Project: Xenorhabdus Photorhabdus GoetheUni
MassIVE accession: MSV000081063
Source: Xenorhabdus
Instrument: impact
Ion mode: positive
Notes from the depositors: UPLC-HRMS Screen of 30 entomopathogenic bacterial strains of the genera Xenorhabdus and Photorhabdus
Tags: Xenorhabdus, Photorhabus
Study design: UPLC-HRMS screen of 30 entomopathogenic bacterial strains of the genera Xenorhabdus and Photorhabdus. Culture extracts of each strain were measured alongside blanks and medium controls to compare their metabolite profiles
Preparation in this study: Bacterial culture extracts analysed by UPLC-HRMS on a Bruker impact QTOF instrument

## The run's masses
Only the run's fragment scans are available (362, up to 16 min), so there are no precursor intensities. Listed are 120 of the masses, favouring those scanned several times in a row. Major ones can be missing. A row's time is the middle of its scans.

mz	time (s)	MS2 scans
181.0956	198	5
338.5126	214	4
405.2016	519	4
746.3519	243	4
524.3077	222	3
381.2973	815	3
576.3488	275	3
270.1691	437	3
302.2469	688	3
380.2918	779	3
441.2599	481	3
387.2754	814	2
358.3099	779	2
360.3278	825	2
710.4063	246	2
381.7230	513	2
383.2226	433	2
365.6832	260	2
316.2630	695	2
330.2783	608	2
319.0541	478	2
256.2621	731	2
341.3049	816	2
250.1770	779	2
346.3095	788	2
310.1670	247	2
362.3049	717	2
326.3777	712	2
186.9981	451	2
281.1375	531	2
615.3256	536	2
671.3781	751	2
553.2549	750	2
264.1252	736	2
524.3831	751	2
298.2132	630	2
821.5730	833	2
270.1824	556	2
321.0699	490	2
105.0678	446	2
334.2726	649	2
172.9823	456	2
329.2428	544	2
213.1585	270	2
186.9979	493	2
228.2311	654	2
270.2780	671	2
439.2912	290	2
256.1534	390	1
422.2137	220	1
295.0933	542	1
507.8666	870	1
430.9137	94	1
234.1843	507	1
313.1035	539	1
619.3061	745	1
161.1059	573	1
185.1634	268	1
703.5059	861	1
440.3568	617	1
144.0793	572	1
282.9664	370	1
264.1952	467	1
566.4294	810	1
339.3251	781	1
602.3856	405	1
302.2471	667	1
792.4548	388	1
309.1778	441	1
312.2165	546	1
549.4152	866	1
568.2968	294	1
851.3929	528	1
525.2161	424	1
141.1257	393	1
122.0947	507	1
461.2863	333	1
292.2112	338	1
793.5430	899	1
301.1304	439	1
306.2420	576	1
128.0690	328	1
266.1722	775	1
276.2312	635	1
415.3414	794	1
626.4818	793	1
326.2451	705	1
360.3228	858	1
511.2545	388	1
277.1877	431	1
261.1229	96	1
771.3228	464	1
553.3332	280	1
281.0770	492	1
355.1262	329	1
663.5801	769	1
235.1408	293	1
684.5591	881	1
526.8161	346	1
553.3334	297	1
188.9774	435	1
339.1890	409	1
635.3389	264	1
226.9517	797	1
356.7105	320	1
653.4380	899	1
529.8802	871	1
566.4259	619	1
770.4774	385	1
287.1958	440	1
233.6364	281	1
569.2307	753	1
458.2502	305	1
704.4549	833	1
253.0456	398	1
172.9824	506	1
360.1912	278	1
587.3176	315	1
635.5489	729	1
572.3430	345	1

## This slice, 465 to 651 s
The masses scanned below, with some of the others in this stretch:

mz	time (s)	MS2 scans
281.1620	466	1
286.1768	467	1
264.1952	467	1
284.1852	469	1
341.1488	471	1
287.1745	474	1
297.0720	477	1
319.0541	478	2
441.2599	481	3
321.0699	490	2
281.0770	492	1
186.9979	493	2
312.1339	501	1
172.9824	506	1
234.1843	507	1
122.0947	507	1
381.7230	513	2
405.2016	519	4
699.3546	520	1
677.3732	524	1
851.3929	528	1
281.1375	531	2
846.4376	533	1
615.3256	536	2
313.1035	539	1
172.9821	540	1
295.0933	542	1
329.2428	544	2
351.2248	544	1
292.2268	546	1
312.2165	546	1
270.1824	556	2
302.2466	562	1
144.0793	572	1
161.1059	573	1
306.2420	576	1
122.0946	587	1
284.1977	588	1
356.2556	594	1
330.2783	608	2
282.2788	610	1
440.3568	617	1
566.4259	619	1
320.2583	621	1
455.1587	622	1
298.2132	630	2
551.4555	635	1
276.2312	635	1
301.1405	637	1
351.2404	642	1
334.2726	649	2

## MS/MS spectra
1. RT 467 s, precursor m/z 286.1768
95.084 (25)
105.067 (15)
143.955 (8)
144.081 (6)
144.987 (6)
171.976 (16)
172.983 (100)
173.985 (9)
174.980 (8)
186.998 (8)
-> The ion is C16H25NNaO2+. Another ion of the same compound would help confirm this. Much of the strong signal is not assigned to this ion.

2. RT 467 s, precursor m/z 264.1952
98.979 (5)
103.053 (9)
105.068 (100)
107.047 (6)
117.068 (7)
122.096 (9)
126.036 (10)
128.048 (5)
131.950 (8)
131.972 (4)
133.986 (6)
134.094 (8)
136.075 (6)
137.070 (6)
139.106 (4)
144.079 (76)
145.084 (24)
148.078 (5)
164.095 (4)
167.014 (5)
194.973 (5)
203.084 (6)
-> Likely formula C16H25NO2 ([M+H]+, ion C16H26NO2+).
Peak assignments: 144.079 C10H10N+; 136.075 C8H10NO+; 134.094 C9H12N+; 128.048 C9H6N+; 122.096 C8H12N+; 117.068 C9H9+; 107.047 C7H7O+; 105.068 C8H9+; 103.053 C8H7+
Candidates for C16H25NO2 [M+H]+, with the chance of each: CCCCCC(O)CC(=O)NCCc1ccccc1 (in silico) 0.11; none of these 0.89

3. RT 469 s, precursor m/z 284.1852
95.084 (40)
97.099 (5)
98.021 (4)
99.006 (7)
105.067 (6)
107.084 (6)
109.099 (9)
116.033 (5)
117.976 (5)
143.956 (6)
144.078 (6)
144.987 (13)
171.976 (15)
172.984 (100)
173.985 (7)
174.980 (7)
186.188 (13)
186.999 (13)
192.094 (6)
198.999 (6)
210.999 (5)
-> Ion formula probably C15H26NO4+. This scan alone may not settle the call. Much of the strong signal is not assigned to this ion.

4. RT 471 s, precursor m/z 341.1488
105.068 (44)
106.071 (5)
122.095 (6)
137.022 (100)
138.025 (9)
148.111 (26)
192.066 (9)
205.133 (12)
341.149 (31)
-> Likely formula C19H20N2O4 ([M+H]+, ion C19H21N2O4+). Class: Carboxylic acids and derivatives.
Peak assignments: 341.149 precursor; 205.133 C12H17N2O+; 148.111 C10H14N+; 137.022 C7H5O3+; 122.095 C8H12N+; 105.068 C8H9+

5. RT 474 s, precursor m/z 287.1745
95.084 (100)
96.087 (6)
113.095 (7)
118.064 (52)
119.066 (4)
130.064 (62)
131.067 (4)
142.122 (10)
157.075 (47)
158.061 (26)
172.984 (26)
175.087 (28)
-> Likely formula C17H22N2O2 ([M+H]+, ion C17H23N2O2+). Class: Indoles and derivatives.
Peak assignments: 175.087 C10H11N2O+; 157.075 C10H9N2+; 142.122 C8H16NO+; 130.064 C9H8N+; 118.064 C8H8N+; 113.095 C7H13O+; 95.084 C7H11+

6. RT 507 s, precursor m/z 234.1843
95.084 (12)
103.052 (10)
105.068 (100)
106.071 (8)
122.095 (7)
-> The ion is C15H24NO+.
Peak assignments: 122.095 C8H12N+; 105.068 C8H9+; 103.052 C8H7+; 95.084 C7H11+

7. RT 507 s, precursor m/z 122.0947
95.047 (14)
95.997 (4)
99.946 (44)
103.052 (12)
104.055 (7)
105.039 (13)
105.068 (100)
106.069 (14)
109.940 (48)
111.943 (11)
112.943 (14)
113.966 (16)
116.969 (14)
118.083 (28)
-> Ion formula probably C8H12N+. The call may need more than this one scan. Much of the strong signal is not assigned to this ion.

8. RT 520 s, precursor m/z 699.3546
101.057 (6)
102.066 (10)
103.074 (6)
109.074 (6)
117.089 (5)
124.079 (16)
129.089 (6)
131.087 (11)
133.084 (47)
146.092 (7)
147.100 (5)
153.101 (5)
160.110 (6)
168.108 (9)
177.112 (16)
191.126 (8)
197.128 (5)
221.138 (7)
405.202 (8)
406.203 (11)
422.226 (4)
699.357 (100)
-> Level 4: C38H44F2N8O3 | [M+H]+.
Peak assignments: 699.357 precursor; 147.100 C7H15O3+; 131.087 C7H12FO+; 117.089 C6H13O2+; 109.074 C6H9N2+; 103.074 C5H11O2+; 102.066 C3H8N3O+

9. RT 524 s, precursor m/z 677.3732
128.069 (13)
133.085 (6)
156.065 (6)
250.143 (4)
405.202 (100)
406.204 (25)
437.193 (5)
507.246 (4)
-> Formula candidates: C34H53N4O10+, score 0.10; C39H53N2O8+, score 0.09. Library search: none.

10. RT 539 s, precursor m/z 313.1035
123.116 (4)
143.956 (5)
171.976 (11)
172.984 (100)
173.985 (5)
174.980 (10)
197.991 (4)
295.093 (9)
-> Ion formula probably C14H21N2O2S2+. This scan alone may not settle the call.
Peak assignments: 295.093 C14H19N2OS2+ loss of H2O; 172.984 C5H5N2OS2+; 143.956 C4H2NOS2+; 123.116 C9H15+
Candidates for C14H20N2O2S2 [M+H]+, with the chance of each: CCCCCCCC(=O)Nc1c2sscc-2n(C)c1=O (in silico) 0.10; none of these 0.90

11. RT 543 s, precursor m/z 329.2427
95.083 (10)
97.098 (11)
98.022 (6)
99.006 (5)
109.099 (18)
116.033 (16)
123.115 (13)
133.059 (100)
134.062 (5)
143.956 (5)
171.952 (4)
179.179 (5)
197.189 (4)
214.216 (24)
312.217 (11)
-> Likely formula C17H32N2O4 ([M+H]+, ion C17H33N2O4+). Class: Carboxylic acids and derivatives.
Peak assignments: 312.217 C17H30NO4+ loss of NH3; 214.216 C13H28NO+; 197.189 C13H25O+; 179.179 C13H23+; 133.059 C4H9N2O3+; 123.115 C9H15+; 116.033 C4H6NO3+; 109.099 C8H13+; 99.006 C4H3O3+; 98.022 C4H4NO2+; 97.098 C7H13+; 95.083 C7H11+

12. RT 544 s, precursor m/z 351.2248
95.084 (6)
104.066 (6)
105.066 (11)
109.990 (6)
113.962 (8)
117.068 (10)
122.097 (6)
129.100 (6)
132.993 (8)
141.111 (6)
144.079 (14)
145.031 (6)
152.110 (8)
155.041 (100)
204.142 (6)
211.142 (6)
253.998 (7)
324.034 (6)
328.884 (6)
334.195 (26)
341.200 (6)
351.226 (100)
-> Appears at about the same time as scan 11, and the two masses fit one molecule, C17H32N2O4, as [M+H]+ there and [M+Na]+ here. That would make the ion C17H32N2NaO4+.
Peak assignments: 351.226 precursor; 334.195 C17H29NNaO4+ loss of NH3; 155.041 C4H8N2NaO3+; 129.100 C6H13N2O+

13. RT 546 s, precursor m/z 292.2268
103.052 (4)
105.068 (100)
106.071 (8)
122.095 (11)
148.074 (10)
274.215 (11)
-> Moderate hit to 3-hydroxydecanoyl phenethylamine, CCCCCCCC(O)CC(=O)NCCc1ccccc1; C18H29NO2 as [M+H]+. The formula is firmer than the structure. Alternative with the same formula: CCc1ccc(NC(=O)CCCCCCCCCO)cc1.
Peak assignments: 274.215 C18H28NO+ loss of H2O; 148.074 C9H10NO+; 122.095 C8H12N+; 105.068 C8H9+

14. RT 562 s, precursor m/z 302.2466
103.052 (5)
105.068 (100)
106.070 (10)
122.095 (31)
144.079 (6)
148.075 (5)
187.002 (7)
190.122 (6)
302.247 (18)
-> The ion is C20H32NO+. Class: Fatty Acyls.
Peak assignments: 302.247 precursor; 190.122 C12H16NO+; 148.075 C9H10NO+; 144.079 C10H10N+; 122.095 C8H12N+; 105.068 C8H9+; 103.052 C8H7+

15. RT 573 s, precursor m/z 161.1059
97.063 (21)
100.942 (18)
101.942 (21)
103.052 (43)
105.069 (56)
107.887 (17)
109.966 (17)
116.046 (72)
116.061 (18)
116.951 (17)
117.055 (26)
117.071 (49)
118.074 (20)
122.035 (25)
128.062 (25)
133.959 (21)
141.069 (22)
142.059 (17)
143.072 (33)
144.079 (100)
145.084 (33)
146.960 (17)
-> Ion formula probably C10H13N2+. Much of the strong signal is not assigned to this ion.

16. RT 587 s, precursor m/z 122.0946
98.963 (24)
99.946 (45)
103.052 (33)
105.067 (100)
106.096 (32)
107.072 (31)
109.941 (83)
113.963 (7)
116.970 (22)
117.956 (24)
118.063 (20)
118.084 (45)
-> Neutral losses: NH3 to 105.067. Formula: undetermined. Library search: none.

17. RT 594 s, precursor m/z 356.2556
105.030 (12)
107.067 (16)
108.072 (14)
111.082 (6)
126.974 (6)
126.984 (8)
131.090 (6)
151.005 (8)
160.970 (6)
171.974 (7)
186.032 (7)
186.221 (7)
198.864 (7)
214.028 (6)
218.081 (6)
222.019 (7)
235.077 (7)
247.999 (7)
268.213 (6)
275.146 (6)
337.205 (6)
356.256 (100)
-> The ion is C21H35NNaO2+. Another ion of the same compound would help confirm this.

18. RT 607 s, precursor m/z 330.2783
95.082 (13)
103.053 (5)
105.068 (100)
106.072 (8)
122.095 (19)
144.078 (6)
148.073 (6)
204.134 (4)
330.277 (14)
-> The ion is C22H36NO+.
Peak assignments: 330.277 precursor; 148.073 C9H10NO+; 144.078 C10H10N+; 122.095 C8H12N+; 105.068 C8H9+; 103.053 C8H7+

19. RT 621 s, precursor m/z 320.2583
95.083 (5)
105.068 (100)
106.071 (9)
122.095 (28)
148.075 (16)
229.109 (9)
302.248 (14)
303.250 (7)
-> Likely formula C20H33NO2 ([M+H]+, ion C20H34NO2+). Class: Fatty Acyls.
Peak assignments: 302.248 C20H32NO+ loss of H2O; 148.075 C9H10NO+; 122.095 C8H12N+; 105.068 C8H9+; 95.083 C7H11+

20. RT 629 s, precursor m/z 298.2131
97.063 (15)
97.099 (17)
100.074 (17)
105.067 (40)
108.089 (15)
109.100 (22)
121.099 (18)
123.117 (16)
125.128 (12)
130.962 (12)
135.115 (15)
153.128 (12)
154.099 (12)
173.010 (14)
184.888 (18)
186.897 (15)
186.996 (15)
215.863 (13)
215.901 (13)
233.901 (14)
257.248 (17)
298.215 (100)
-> Small ions: 123.117 C9H15+, 97.099 C7H13+. Formula: undetermined. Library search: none.

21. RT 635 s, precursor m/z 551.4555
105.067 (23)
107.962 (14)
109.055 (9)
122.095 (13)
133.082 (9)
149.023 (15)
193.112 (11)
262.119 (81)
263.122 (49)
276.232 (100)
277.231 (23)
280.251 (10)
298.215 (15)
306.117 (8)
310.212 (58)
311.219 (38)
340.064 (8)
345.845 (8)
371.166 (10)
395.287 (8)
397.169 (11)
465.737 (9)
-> [2M+H]+ of C18H29NO; best candidate, uncertain: phenylethylamide 275, CCCCCCCCCC(=O)NCCc1ccccc1. Another ion of the same compound would help confirm this.
Peak assignments: 395.287 C27H39O2+; 310.212 C21H28NO+; 298.215 C20H28NO+; 276.232 C18H30NO+; 262.119 C18H16NO+; 122.095 C8H12N+; 105.067 C8H9+

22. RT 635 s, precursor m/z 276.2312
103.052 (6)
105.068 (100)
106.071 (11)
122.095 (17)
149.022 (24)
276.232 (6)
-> Appears at about the same time as scan 21, and together they fit one molecule, C18H29NO, as [2M+H]+ there and [M+H]+ here. The ion is then C18H30NO+.
Peak assignments: 276.232 precursor; 122.095 C8H12N+; 105.068 C8H9+; 103.052 C8H7+

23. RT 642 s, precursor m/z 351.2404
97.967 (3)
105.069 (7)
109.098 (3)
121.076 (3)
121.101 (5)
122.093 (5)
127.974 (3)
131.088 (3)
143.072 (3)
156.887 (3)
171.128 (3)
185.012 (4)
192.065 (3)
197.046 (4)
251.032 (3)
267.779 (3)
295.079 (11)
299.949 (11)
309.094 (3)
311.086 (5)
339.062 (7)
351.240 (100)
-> Small ions: 121.101 C9H13+. Formula: undetermined. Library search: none.

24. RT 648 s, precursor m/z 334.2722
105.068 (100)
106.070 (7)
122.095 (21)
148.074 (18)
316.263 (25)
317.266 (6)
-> Likely formula C21H35NO2 ([M+H]+, ion C21H36NO2+).
Peak assignments: 316.263 C21H34NO+ loss of H2O; 148.074 C9H10NO+; 122.095 C8H12N+; 105.068 C8H9+
Candidates for C21H35NO2 [M+H]+, with the chance of each: CCCCCCCCCCC(O)CC(=O)NCCc1ccccc1 (in silico) 0.12; none of these 0.88

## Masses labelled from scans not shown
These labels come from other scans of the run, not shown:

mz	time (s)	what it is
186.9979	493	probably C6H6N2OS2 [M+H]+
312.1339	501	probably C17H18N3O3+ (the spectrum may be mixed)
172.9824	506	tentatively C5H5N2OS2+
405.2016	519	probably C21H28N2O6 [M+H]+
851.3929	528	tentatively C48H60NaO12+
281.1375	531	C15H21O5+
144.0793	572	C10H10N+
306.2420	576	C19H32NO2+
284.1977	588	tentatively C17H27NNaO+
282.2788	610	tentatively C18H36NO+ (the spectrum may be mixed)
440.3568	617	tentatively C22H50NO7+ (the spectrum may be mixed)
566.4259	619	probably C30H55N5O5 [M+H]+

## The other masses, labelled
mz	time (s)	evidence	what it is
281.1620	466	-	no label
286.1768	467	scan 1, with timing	probably [M+Na]+ of the molecule that gives 264.1952 (C16H25NO2)
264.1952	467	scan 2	probably C16H25NO2 [M+H]+
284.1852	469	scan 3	tentatively C15H26NO4+ (the spectrum may be mixed)
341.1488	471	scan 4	probably C19H20N2O4 [M+H]+
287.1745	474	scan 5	probably C17H22N2O2 [M+H]+
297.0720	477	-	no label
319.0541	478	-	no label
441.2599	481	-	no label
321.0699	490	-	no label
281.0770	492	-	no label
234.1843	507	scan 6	C15H24NO+
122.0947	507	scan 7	tentatively C8H12N+ (the spectrum may be mixed)
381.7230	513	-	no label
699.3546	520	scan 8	probably C38H44F2N8O3 [M+H]+
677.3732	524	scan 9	no label
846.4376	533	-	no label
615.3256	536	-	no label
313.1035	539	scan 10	tentatively C14H21N2O2S2+
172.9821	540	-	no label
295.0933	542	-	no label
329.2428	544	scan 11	probably C17H32N2O4 [M+H]+
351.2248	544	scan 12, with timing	probably [M+Na]+ of the molecule that gives 329.2428 (C17H32N2O4)
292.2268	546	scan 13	tentatively 3-hydroxydecanoyl phenethylamine or an isomer, C18H29NO2 [M+H]+
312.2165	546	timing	probably [M+H-NH3]+ of the molecule that gives 329.2428 (C17H32N2O4)
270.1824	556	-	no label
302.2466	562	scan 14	C20H32NO+
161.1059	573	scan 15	tentatively C10H13N2+ (the spectrum may be mixed)
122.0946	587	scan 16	no label
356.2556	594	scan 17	probably C21H35NNaO2+
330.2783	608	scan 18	C22H36NO+
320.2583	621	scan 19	probably C20H33NO2 [M+H]+
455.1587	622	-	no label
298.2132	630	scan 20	no label
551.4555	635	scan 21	tentatively phenylethylamide 275, C18H29NO [2M+H]+
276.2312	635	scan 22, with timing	probably [M+H]+ of the molecule that gives 551.4555 (tentatively phenylethylamide 275)
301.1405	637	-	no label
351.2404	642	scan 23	no label
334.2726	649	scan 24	probably C21H35NO2 [M+H]+

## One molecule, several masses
- At 467 s, 2 masses probably come from one molecule, C16H25NO2: 264.1952 [M+H]+ and 286.1768 [M+Na]+.
- At 544 s, 3 masses probably come from one molecule, C17H32N2O4: 329.2428 [M+H]+, 351.2248 [M+Na]+ and 312.2165 [M+H-NH3]+.
- At 635 s, 2 masses probably come from one molecule, tentatively phenylethylamide 275 (C18H29NO): 551.4555 [2M+H]+ and 276.2312 [M+H]+.